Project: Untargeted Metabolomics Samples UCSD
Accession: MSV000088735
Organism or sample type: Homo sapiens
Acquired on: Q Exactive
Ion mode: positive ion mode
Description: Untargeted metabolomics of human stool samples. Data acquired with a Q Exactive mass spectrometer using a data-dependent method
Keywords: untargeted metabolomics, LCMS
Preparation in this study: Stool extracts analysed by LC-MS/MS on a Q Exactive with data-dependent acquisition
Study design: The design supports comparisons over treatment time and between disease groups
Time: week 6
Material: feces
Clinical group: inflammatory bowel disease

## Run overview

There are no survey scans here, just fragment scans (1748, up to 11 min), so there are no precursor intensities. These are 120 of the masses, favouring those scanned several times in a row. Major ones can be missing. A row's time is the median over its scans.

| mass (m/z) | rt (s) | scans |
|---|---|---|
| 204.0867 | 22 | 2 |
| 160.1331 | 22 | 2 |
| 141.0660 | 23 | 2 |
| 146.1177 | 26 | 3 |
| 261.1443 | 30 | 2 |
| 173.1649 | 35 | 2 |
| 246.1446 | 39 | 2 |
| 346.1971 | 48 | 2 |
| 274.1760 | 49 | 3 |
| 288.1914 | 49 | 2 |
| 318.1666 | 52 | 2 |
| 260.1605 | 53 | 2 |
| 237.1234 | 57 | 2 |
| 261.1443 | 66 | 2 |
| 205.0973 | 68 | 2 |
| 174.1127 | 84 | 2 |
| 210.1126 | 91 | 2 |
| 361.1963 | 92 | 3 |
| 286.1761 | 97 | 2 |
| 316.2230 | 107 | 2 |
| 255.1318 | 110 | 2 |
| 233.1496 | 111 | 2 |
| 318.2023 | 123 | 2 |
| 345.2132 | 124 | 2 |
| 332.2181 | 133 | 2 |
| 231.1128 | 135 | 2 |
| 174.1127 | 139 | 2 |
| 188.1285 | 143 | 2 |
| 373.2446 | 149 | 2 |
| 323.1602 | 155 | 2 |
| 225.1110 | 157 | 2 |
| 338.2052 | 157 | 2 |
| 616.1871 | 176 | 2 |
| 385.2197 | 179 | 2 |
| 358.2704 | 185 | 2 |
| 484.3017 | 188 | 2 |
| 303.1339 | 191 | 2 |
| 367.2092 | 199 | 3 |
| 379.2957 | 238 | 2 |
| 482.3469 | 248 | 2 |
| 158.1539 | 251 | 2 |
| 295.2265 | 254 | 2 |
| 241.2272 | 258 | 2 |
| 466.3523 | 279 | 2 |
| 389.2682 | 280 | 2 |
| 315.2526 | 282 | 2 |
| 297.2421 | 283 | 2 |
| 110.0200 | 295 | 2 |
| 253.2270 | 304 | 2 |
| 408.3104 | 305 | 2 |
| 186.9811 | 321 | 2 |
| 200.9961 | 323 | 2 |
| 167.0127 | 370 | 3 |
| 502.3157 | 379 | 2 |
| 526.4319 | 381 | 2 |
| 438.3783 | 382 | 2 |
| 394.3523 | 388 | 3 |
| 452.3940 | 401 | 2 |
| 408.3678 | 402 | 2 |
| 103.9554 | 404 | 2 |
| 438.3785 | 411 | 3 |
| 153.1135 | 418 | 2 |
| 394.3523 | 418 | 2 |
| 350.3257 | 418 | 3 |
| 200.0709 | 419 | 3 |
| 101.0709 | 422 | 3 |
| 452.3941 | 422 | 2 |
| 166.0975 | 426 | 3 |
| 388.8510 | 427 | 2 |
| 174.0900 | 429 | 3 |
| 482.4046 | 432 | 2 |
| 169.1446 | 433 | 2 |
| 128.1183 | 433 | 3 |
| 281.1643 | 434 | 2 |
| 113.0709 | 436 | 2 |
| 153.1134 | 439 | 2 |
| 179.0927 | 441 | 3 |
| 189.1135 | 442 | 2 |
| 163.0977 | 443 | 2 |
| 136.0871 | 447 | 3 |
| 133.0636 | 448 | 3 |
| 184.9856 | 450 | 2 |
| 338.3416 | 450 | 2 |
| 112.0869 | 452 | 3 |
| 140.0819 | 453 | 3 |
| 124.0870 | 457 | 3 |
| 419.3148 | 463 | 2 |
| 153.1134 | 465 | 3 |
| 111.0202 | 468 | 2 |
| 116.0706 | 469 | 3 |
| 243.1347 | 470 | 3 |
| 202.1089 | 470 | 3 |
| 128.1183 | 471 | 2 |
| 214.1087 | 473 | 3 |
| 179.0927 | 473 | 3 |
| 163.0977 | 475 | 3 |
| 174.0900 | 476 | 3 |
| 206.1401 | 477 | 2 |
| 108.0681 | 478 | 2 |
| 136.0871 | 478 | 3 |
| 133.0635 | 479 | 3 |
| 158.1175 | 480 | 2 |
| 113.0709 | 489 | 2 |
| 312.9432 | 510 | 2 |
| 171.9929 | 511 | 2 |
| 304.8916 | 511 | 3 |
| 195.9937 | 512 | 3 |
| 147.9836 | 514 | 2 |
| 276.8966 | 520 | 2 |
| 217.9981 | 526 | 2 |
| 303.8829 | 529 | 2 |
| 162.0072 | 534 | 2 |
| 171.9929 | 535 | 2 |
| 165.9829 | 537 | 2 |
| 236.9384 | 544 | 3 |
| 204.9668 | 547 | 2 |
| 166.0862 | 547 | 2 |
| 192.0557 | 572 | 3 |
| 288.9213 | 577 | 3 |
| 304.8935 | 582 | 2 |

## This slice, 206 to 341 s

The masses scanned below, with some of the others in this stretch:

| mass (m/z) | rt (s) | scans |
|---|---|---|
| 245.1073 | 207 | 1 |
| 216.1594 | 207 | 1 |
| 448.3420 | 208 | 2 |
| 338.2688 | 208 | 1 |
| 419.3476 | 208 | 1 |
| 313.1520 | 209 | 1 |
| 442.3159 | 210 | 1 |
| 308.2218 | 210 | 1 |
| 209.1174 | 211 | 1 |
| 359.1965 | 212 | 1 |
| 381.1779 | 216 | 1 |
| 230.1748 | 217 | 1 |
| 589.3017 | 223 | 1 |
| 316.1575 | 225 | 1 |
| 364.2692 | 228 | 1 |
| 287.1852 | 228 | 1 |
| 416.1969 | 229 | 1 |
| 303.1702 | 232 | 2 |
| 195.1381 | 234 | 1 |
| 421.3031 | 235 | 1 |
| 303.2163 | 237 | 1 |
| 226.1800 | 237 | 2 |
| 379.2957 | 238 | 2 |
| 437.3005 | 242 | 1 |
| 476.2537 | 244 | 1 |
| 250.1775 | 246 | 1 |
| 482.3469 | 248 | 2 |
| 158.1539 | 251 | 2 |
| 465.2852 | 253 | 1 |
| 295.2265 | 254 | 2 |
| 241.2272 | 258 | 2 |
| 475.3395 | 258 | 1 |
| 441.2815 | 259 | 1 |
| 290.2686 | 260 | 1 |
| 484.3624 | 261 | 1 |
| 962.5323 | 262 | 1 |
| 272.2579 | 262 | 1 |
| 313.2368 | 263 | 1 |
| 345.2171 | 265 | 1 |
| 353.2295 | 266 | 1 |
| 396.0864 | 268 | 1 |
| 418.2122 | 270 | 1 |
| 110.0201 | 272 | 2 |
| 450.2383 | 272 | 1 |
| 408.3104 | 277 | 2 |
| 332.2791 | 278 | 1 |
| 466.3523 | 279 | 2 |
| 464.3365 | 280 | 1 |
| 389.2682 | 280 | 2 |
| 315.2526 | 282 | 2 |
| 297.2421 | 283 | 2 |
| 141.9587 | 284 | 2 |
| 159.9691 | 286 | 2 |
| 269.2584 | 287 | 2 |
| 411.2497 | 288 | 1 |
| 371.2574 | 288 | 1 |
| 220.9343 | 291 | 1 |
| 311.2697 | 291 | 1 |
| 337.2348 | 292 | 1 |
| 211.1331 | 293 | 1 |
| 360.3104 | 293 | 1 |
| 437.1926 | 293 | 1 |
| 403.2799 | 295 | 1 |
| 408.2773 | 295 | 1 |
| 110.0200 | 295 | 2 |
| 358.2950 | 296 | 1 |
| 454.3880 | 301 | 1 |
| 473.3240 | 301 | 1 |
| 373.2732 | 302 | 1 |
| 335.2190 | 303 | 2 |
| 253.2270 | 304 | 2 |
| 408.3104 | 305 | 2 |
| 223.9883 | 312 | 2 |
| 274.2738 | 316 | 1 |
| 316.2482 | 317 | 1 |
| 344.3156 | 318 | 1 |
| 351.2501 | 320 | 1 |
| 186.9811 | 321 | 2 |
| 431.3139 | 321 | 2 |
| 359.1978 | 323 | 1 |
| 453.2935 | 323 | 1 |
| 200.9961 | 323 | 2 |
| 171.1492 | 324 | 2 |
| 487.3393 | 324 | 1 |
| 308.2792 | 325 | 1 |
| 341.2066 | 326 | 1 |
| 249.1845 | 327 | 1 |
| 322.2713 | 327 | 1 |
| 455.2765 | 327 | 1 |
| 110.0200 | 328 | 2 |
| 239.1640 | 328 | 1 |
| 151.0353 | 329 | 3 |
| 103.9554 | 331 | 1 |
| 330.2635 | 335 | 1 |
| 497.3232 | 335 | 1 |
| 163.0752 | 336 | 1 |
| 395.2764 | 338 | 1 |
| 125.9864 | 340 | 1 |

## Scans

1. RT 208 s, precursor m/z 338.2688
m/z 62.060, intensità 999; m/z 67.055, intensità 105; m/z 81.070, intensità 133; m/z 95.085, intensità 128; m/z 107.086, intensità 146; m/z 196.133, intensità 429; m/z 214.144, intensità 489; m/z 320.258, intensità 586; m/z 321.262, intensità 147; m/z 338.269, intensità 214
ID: Composition C20H36NO3+; not identified further.
Peak assignments:
  62.060 = C2H8NO+
  67.055 = C5H7+
  81.070 = C6H9+
  95.085 = C7H11+
  107.086 = C8H11+
  196.133 = C11H18NO2+
  214.144 = C11H20NO3+
  320.258 = C20H34NO2+
  338.269 = C20H36NO3+ precursor

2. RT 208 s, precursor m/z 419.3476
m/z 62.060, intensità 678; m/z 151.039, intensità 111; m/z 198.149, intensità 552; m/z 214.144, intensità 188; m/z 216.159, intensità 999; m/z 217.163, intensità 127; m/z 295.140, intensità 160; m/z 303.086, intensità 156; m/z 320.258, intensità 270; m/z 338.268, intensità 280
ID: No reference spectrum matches. Tentative formulas, best first: C22H47N2O5+ 0.12. Low-mass fragments fit 62.060 C2H8NO+.

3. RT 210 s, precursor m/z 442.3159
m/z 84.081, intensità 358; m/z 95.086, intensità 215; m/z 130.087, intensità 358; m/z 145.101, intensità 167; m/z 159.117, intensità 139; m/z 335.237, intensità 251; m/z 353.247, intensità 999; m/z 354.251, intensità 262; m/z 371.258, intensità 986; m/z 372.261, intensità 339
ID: Composition C24H44NO6+; not identified further. Class: Steroids and steroid derivatives.
Peak assignments:
  95.086 = C7H11+
  145.101 = C11H13+
  159.117 = C12H15+
  353.247 = C24H33O2+
  371.258 = C24H35O3+

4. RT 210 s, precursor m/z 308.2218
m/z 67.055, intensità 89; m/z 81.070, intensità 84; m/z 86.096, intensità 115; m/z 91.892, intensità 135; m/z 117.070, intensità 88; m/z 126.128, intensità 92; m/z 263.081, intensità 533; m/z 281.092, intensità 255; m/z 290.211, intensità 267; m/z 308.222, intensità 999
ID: Best ion formula, uncertain: C18H30NO3+.

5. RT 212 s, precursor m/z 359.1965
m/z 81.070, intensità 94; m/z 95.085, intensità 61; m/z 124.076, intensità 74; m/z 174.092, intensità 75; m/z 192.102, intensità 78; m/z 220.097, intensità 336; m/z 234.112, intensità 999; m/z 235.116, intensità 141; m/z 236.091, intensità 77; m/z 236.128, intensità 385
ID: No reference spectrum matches. Tentative formulas, best first: C20H27N2O4+ 0.77. If right, neutral C20H26N2O4, [M+H]+. Assuming C20H27N2O4+: fragments: 236.128 C13H18NO3+, 236.091 C12H14NO4+, 234.112 C13H16NO3+, 220.097 C12H14NO3+, 192.102 C11H14NO2+, 174.092 C11H12NO+, 124.076 C7H10NO+, 95.085 C7H11+, 81.070 C6H9+.

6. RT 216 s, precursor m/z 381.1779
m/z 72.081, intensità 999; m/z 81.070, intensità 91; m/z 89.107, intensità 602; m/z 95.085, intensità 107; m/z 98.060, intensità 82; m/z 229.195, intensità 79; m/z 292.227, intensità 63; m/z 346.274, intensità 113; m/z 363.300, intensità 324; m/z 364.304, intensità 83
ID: Best ion formula, uncertain: C20H26N2NaO4+. This ion alone may not settle the call.
Peak assignments:
  72.081 = C4H10N+
  81.070 = C6H9+
  89.107 = C4H13N2+
  95.085 = C7H11+
  98.060 = C5H8NO+
  229.195 = C17H25+

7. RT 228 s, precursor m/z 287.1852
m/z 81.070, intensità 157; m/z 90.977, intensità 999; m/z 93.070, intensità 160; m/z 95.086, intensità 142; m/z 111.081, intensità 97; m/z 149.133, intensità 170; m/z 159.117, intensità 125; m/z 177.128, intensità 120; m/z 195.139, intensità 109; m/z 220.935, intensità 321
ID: Best ion formula, uncertain: C15H27O5+. Some main peaks are unassigned, so the spectrum may be mixed.

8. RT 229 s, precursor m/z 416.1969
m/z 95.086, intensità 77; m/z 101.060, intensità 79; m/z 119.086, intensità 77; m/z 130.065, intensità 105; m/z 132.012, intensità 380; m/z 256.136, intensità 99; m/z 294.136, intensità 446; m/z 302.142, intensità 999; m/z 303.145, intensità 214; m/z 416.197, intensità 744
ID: Best ion formula, uncertain: C25H26N3O3+. This ion alone may not settle the call.
Peak assignments:
  95.086 = C7H11+
  101.060 = C5H9O2+
  119.086 = C9H11+
  130.065 = C9H8N+
  294.136 = C18H18N2O2+•
  302.142 = C20H18N2O+•
  416.197 = C25H26N3O3+ precursor

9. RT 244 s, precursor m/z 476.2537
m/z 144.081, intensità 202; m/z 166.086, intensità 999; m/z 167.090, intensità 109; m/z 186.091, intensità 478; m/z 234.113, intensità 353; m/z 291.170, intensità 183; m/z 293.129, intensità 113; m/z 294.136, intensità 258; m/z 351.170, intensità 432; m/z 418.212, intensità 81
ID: Best ion formula, uncertain: C28H34N3O4+.
Peak assignments:
  144.081 = C10H10N+
  166.086 = C9H12NO2+
  186.091 = C12H12NO+
  234.113 = C13H16NO3+
  291.170 = C16H23N2O3+
  293.129 = C18H17N2O2+
  294.136 = C18H18N2O2+•
  351.170 = C21H23N2O3+
  418.212 = C25H28N3O3+

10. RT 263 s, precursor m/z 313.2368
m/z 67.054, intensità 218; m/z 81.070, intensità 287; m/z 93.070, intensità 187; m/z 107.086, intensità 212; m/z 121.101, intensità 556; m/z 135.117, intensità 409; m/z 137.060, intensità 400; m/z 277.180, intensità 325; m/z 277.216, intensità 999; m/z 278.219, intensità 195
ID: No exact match. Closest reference: FA 18:2;O3 ([M+H-H2O]+ 311.2217), shifted by +2.0157 (+H2). That gives C18H33O4+. The link is tentative.
Peak assignments:
  67.054 = C5H7+
  81.070 = C6H9+
  93.070 = C7H9+
  107.086 = C8H11+
  121.101 = C9H13+
  135.117 = C10H15+
  277.216 = C18H29O2+

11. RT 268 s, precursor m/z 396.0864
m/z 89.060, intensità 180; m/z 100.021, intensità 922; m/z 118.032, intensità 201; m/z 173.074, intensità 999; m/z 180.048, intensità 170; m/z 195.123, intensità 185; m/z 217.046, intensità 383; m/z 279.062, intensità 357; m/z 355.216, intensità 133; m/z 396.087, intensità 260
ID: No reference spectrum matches. Tentative formulas, best first: C16H18N3O7S+ 0.08. Low-mass fragments fit 89.060 C4H9O2+. Possible markers: 89.060 (polyethylene glycol unit).

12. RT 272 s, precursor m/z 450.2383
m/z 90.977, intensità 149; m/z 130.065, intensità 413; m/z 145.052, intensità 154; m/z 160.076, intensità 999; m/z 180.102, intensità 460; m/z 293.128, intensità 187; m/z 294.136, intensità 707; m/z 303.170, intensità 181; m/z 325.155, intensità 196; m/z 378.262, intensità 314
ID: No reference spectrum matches. Tentative formulas, best first: C26H32N3O4+ 0.52. If right, neutral C26H31N3O4, [M+H]+. Assuming C26H32N3O4+: fragment formulas: 325.155 C19H21N2O3+, 303.170 C17H23N2O3+, 293.128 C18H17N2O2+, 180.102 C10H14NO2+, 160.076 C10H10NO+, 130.065 C9H8N+.

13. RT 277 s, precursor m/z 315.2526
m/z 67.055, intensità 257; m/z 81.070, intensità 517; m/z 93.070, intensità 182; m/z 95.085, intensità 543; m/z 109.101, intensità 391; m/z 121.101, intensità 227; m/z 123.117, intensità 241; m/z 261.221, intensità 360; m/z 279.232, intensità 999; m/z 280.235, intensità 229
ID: C18H35O4+; most likely C18H34O4 as [M+H]+. No structure assigned.
Peak assignments:
  67.055 = C5H7+
  81.070 = C6H9+
  93.070 = C7H9+
  95.085 = C7H11+
  109.101 = C8H13+
  121.101 = C9H13+
  123.117 = C9H15+
  261.221 = C18H29O+
  279.232 = C18H31O2+
Candidates for C18H34O4 [M+H]+, with the chance of each:
  18-hydroxy-(9,10)-epoxy-octadecanoate, O=C(O)CCCCCCCC1OC1CCCCCCCCO 10%
  none of these 90%

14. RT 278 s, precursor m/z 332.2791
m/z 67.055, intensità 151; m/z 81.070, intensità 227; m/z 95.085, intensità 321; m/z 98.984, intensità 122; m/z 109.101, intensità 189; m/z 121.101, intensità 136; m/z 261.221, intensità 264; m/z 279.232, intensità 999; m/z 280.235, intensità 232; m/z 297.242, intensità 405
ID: Elutes with scan 13, and together they fit one molecule, C18H34O4, as [M+H]+ there and [M+NH4]+ here. So this ion is probably C18H38NO4+.
Peak assignments:
  67.055 = C5H7+
  81.070 = C6H9+
  95.085 = C7H11+
  109.101 = C8H13+
  121.101 = C9H13+
  261.221 = C18H29O+
  279.232 = C18H31O2+
  297.242 = C18H33O3+

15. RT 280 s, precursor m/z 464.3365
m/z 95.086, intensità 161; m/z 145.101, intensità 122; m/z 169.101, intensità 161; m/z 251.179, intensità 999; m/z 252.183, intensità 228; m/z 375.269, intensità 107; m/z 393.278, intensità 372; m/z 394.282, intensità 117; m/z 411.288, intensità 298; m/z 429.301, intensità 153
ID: C27H46NO5+; most likely C27H42O5 as [M+NH4]+. No structure assigned. Class: Steroids and steroid derivatives.
Peak assignments:
  95.086 = C7H11+
  145.101 = C11H13+
  169.101 = C13H13+
  251.179 = C19H23+
  375.269 = C27H35O+
  393.278 = C27H37O2+
  411.288 = C27H39O3+
  429.301 = C27H41O4+
Candidates for C27H42O5 [M+NH4]+, with the chance of each:
  CC1CCC(C(C)C2CCC3C4C(O)CC5CC(O)CCC5(C)C4CC(=O)C23C)OC1=O (in silico) 15%
  none of these 85%

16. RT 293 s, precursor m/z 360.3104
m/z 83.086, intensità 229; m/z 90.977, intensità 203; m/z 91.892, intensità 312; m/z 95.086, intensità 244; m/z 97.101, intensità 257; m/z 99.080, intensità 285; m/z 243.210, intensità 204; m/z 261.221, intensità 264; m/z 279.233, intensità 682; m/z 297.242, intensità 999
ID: Composition C20H42NO4+; not identified further.
Peak assignments:
  83.086 = C6H11+
  95.086 = C7H11+
  97.101 = C7H13+
  99.080 = C6H11O+
  243.210 = C18H27+
  261.221 = C18H29O+
  279.233 = C18H31O2+
  297.242 = C18H33O3+

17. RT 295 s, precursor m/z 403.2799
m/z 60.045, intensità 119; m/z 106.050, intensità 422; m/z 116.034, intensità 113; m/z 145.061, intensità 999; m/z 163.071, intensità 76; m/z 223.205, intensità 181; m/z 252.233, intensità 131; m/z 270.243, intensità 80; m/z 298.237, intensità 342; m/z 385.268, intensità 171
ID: C20H39N2O6+; most likely C20H38N2O6 as [M+H]+. No structure assigned.
Peak assignments:
  60.045 = C2H6NO+
  106.050 = C3H8NO3+
  116.034 = C4H6NO3+
  145.061 = C5H9N2O3+
  163.071 = C5H11N2O4+
  223.205 = C15H27O+
  252.233 = C16H30NO+
  270.243 = C16H32NO2+
  298.237 = C17H32NO3+
Candidates for C20H38N2O6 [M+H]+, with the chance of each:
  CC(C)CCCCCCCCCC(O)CC(=O)NCC(=O)NC(CO)C(=O)O (in silico) 12%
  CCCCCCCCCCCCC(O)CC(=O)NCC(=O)NC(CO)C(=O)O (in silico) 6%
  none of these 82%

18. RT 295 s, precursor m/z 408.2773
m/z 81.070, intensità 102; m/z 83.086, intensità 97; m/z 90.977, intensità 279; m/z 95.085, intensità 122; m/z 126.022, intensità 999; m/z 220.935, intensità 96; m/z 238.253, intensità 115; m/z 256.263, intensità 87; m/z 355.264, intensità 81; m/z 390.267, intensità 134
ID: C20H42NO5S+; most likely C20H41NO5S as [M+H]+. No structure assigned. Class: Fatty Acyls.
Peak assignments:
  81.070 = C6H9+
  83.086 = C6H11+
  95.085 = C7H11+
  126.022 = C2H8NO3S+
  238.253 = C16H32N+
  256.263 = C16H34NO+
  390.267 = C20H40NO4S+
Candidates for C20H41NO5S [M+H]+, with the chance of each:
  CCCCCCC(O)CCCCCCCCCCC(=O)NCCS(=O)(=O)O (in silico) 10%
  none of these 90%

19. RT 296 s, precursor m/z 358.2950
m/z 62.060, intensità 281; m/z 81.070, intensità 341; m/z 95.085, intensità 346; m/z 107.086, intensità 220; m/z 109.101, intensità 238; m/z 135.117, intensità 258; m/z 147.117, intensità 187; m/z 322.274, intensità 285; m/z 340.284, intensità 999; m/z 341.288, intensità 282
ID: Precursor ion composition C20H40NO4+; no structure assigned.
Peak assignments:
  62.060 = C2H8NO+
  81.070 = C6H9+
  95.085 = C7H11+
  107.086 = C8H11+
  109.101 = C8H13+
  135.117 = C10H15+
  147.117 = C11H15+
  322.274 = C20H36NO2+
  340.284 = C20H38NO3+

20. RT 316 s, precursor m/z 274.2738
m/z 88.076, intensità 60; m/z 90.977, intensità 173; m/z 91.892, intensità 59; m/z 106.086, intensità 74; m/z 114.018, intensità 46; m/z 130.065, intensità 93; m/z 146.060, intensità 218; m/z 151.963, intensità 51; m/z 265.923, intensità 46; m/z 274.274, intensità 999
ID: Composition C16H36NO2+; not identified further.

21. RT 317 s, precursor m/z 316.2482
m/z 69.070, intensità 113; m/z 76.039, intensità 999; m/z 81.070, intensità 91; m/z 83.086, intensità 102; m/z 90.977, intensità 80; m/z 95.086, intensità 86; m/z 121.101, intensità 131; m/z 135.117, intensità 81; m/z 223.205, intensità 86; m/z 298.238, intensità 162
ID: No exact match. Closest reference: 3-hydroxyhexadecanoyl glycine, CCCCCCCCCCCCCC(O)CC(=O)NCC(=O)O ([M+H]+ 330.2639), shifted by -14.0157 (-CH2). Likely C17H33NO4, observed as [M+H]+. Probably one CH2 fewer (demethylated form or lower homolog); the site is not known. The link is tentative.
Peak assignments:
  69.070 = C5H9+
  76.039 = C2H6NO2+
  81.070 = C6H9+
  83.086 = C6H11+
  95.086 = C7H11+
  121.101 = C9H13+
  135.117 = C10H15+
  223.205 = C15H27O+
  298.238 = C17H32NO3+

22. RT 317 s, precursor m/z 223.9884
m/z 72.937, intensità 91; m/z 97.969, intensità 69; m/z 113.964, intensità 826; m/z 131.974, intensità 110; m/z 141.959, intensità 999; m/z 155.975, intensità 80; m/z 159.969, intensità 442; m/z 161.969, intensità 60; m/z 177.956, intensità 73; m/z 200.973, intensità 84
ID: Likely inorganic or metal-containing ion.

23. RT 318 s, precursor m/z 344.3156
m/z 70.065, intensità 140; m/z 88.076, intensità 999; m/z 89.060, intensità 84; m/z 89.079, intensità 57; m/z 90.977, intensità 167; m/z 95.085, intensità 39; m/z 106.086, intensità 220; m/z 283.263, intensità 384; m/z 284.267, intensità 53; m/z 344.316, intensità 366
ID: [M+H]+ of C20H41NO3; a weak lead is N,N-bis(2-hydroxyethyl)hexadecanamide, CCCCCCCCCCCCCCCC(=O)N(CCO)CCO or something close to it. Class: Fatty Acyls.
Peak assignments:
  70.065 = C4H8N+
  88.076 = C4H10NO+
  106.086 = C4H12NO2+
  283.263 = C18H35O2+
  344.316 = C20H42NO3+ precursor

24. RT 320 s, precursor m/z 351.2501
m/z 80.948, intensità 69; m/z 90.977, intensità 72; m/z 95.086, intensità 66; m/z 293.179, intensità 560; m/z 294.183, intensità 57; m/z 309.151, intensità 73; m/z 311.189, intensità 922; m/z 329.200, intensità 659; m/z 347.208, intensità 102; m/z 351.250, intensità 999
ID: Composition C19H36NaO4+; not identified further. This ion alone may not settle the call. Some main peaks are unassigned, so the spectrum may be mixed.

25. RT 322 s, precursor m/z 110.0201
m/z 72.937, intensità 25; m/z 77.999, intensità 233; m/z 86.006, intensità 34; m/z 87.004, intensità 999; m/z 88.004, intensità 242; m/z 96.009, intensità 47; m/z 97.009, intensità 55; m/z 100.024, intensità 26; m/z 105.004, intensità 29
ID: Likely inorganic or metal-containing ion.

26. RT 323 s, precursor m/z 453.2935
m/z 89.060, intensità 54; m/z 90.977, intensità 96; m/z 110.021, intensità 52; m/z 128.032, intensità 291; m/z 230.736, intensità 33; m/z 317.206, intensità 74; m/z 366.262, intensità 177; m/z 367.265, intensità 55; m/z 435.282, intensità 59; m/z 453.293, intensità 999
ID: Best ion formula, uncertain: C22H42N2NaO6+.
Peak assignments:
  110.021 = C3H5NNaO2+
  128.032 = C3H7NNaO3+
  317.206 = C13H30N2NaO5+
  366.262 = C19H37NNaO4+
  435.282 = C22H40N2NaO5+
  453.293 = C22H42N2NaO6+ precursor

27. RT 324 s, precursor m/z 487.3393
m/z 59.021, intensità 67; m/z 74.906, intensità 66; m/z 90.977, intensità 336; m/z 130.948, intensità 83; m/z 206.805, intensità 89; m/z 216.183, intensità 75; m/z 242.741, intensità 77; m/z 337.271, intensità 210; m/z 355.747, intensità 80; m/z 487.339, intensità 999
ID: Best ion formula, uncertain: C28H48NaO5+. This ion alone may not settle the call.

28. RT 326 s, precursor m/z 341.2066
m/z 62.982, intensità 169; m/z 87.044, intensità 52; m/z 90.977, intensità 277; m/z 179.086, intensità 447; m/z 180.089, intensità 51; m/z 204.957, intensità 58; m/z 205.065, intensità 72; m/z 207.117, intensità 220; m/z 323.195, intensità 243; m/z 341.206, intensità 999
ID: Best ion formula, uncertain: C17H29N2O5+. The call may need more than this one scan.

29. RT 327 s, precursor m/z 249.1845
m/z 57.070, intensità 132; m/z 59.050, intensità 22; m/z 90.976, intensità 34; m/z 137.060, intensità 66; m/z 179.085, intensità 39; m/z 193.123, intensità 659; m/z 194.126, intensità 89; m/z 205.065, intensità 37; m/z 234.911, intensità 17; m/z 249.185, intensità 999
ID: Likely 3',5'-Bis(tert-butyl)-4'-hydroxyacetophenone, CC(=O)c1cc(C(C)(C)C)c(O)c(C(C)(C)C)c1 (C16H24O2, [M+H]+).
Peak assignments:
  57.070 = C4H9+
  137.060 = C8H9O2+
  193.123 = C12H17O2+
  249.185 = C16H25O2+ precursor
Candidates for C16H24O2 [M+H]+, with the chance of each:
  3',5'-Bis(tert-butyl)-4'-hydroxyacetophenone, CC(=O)c1cc(C(C)(C)C)c(O)c(C(C)(C)C)c1 74%
  1-(3,5-ditert-butyl-2-hydroxyphenyl)ethanone, CC(=O)c1cc(C(C)(C)C)cc(C(C)(C)C)c1O 3%
  7-tert-butyl-2,2,8-trimethyl-3,4-dihydrochromen-6-ol, Cc1c2c(cc(O)c1C(C)(C)C)CCC(C)(C)O2 3%
  none of these 20%

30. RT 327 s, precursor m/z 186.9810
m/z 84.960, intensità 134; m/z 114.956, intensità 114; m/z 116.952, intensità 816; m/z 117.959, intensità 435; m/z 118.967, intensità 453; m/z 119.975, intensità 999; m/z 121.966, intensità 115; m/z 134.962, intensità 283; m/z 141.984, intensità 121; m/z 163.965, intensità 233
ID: Likely inorganic or metal-containing ion.

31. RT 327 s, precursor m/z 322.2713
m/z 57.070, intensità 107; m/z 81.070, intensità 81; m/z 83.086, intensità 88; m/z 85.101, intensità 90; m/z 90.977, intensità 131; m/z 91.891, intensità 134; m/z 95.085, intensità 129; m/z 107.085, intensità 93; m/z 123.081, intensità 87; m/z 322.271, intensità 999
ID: Composition C18H37NNaO2+; not identified further. This ion alone may not settle the call.
Peak assignments:
  57.070 = C4H9+
  81.070 = C6H9+
  83.086 = C6H11+
  85.101 = C6H13+
  95.085 = C7H11+
  107.085 = C8H11+
  123.081 = C8H11O+
  322.271 = C18H37NNaO2+ precursor

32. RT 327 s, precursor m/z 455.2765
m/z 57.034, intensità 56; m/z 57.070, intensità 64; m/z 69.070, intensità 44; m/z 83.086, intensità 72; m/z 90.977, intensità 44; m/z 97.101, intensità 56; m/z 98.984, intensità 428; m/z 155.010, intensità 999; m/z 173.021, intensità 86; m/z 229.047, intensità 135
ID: Composition C21H44O8P+; not identified further. Class: Glycerophospholipids.
Peak assignments:
  57.034 = C3H5O+
  57.070 = C4H9+
  69.070 = C5H9+
  83.086 = C6H11+
  97.101 = C7H13+
  98.984 = H4O4P+
  155.010 = C3H8O5P+
  173.021 = C3H10O6P+
  229.047 = C6H14O7P+

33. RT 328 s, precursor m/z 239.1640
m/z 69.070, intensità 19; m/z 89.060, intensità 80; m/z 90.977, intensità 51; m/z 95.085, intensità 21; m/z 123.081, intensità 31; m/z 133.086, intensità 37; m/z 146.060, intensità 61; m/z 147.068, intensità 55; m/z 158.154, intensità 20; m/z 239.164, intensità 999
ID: Composition C14H23O3+; not identified further. This scan alone may not settle the call.

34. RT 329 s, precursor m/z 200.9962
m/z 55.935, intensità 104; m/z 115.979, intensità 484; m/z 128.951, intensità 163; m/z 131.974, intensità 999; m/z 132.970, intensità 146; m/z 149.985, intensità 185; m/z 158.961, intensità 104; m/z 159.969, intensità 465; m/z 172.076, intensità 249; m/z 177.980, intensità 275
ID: Likely inorganic or metal-containing ion.

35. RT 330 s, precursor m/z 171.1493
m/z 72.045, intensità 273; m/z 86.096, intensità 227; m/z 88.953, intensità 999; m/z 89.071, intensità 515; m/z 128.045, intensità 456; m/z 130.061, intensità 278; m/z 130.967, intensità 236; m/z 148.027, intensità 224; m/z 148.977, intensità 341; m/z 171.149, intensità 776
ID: Best ion formula, uncertain: C9H19N2O+. Some main peaks are unassigned, so the spectrum may be mixed.

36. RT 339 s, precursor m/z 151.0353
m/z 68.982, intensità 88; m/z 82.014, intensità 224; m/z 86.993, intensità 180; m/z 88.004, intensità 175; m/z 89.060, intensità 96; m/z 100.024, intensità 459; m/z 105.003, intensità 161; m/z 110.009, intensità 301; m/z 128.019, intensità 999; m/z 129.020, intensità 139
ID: Likely magnesium adduct ion: MgC5H7N2O2+.

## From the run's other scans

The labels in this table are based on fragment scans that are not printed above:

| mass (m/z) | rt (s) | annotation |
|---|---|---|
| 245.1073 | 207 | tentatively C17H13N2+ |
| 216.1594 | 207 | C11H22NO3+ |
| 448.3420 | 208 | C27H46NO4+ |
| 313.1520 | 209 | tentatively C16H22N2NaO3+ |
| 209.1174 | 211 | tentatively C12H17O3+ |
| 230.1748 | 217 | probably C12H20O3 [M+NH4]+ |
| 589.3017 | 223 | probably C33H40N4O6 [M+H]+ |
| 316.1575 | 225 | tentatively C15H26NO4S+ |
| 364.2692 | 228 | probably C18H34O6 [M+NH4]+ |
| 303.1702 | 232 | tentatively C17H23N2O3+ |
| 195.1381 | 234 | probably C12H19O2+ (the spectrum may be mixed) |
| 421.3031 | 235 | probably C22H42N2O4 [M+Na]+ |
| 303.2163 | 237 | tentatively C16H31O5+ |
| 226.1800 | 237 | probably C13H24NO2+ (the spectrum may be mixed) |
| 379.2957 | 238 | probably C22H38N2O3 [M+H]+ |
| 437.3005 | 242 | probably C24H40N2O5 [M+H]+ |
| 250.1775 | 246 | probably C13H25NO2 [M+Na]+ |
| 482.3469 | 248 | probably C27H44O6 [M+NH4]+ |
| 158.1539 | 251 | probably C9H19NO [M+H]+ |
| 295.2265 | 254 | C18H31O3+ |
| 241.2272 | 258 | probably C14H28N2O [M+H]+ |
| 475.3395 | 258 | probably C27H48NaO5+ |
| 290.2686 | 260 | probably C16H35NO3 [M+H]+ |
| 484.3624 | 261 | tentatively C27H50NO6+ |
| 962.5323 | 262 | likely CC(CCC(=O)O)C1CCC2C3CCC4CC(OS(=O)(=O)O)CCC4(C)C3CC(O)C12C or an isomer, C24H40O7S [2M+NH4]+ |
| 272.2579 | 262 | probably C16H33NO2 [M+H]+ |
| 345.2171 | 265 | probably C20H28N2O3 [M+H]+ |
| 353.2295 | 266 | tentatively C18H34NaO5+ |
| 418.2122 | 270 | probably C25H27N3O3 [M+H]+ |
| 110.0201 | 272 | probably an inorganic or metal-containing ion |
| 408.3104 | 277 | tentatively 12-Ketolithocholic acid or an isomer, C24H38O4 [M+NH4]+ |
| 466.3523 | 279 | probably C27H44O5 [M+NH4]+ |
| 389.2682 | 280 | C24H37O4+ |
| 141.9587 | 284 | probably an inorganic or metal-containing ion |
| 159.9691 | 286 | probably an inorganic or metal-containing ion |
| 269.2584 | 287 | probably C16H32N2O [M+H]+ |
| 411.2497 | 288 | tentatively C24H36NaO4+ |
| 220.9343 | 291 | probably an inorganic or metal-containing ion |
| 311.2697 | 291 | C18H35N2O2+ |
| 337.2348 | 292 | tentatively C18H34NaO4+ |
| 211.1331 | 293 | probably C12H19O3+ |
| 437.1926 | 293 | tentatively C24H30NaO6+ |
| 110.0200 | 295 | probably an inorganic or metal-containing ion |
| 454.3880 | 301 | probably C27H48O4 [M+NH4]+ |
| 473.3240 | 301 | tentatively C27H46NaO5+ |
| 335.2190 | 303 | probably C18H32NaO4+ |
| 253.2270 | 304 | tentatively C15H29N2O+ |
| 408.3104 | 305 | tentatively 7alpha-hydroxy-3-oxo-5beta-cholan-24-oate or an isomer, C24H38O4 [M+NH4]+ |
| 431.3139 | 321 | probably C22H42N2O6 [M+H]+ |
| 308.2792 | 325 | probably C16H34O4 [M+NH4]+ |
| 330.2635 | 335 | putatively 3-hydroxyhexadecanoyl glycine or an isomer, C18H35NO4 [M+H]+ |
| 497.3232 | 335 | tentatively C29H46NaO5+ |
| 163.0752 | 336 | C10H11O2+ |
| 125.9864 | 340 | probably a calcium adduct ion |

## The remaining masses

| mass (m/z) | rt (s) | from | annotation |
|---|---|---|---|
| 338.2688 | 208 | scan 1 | C20H36NO3+ |
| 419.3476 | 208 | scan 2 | no label |
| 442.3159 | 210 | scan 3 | C24H44NO6+ |
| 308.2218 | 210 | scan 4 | tentatively C18H30NO3+ |
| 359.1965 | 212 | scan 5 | no label |
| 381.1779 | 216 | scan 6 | tentatively C20H26N2NaO4+ |
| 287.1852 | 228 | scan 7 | tentatively C15H27O5+ (the spectrum may be mixed) |
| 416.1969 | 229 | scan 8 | tentatively C25H26N3O3+ |
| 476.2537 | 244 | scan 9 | tentatively C28H34N3O4+ |
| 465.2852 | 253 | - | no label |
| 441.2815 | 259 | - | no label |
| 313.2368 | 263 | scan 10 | C18H33O4+ |
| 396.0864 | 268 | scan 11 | no label |
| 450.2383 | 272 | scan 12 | no label |
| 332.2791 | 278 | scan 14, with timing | probably [M+NH4]+ of the molecule that gives 315.2526 (C18H34O4) |
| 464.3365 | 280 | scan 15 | probably C27H42O5 [M+NH4]+ |
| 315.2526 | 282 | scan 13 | probably C18H34O4 [M+H]+ |
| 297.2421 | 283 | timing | probably [M+H-H2O]+ of the molecule that gives 315.2526 (C18H34O4) |
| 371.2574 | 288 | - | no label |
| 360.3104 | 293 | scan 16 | C20H42NO4+ |
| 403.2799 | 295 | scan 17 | probably C20H38N2O6 [M+H]+ |
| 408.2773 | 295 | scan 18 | probably C20H41NO5S [M+H]+ |
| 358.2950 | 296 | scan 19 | C20H40NO4+ |
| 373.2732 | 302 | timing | probably [M+H-H2O]+ of the molecule that gives 408.3104 (tentatively 7alpha-hydroxy-3-oxo-5beta-cholan-24-oate or an isomer) |
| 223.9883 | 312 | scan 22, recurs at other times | probably an inorganic or metal-containing ion (perhaps background, or a peak's tail) |
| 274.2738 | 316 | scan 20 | probably C16H36NO2+ |
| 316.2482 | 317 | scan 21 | probably C17H33NO4 [M+H]+ |
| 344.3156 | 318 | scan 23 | tentatively N,N-bis(2-hydroxyethyl)hexadecanamide or an isomer, C20H41NO3 [M+H]+, usually a lab contaminant |
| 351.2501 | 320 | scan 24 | probably C19H36NaO4+ (the spectrum may be mixed) |
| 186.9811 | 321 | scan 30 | probably an inorganic or metal-containing ion |
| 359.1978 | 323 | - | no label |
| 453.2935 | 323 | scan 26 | tentatively C22H42N2NaO6+ |
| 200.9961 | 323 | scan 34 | probably an inorganic or metal-containing ion |
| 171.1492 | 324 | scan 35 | tentatively C9H19N2O+ (the spectrum may be mixed) |
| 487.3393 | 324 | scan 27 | tentatively C28H48NaO5+ |
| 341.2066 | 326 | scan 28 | tentatively C17H29N2O5+ |
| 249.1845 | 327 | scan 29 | likely 3',5'-Bis(tert-butyl)-4'-hydroxyacetophenone, C16H24O2 [M+H]+, usually a lab contaminant |
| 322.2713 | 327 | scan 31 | probably C18H37NNaO2+ |
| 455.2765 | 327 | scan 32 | C21H44O8P+ |
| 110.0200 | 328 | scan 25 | probably an inorganic or metal-containing ion |
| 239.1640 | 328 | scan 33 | probably C14H23O3+ |
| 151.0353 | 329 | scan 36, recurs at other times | probably a magnesium adduct ion (perhaps background, or a peak's tail) |
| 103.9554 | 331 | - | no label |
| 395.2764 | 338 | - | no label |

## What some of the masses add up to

- At 282 s, 3 masses probably come from one molecule, C18H34O4: 315.2526 [M+H]+, 332.2791 [M+NH4]+ and 297.2421 [M+H-H2O]+.
- At 305 s, 2 masses probably come from one molecule, tentatively 7alpha-hydroxy-3-oxo-5beta-cholan-24-oate or an isomer (C24H38O4): 408.3104 [M+NH4]+ and 373.2732 [M+H-H2O]+.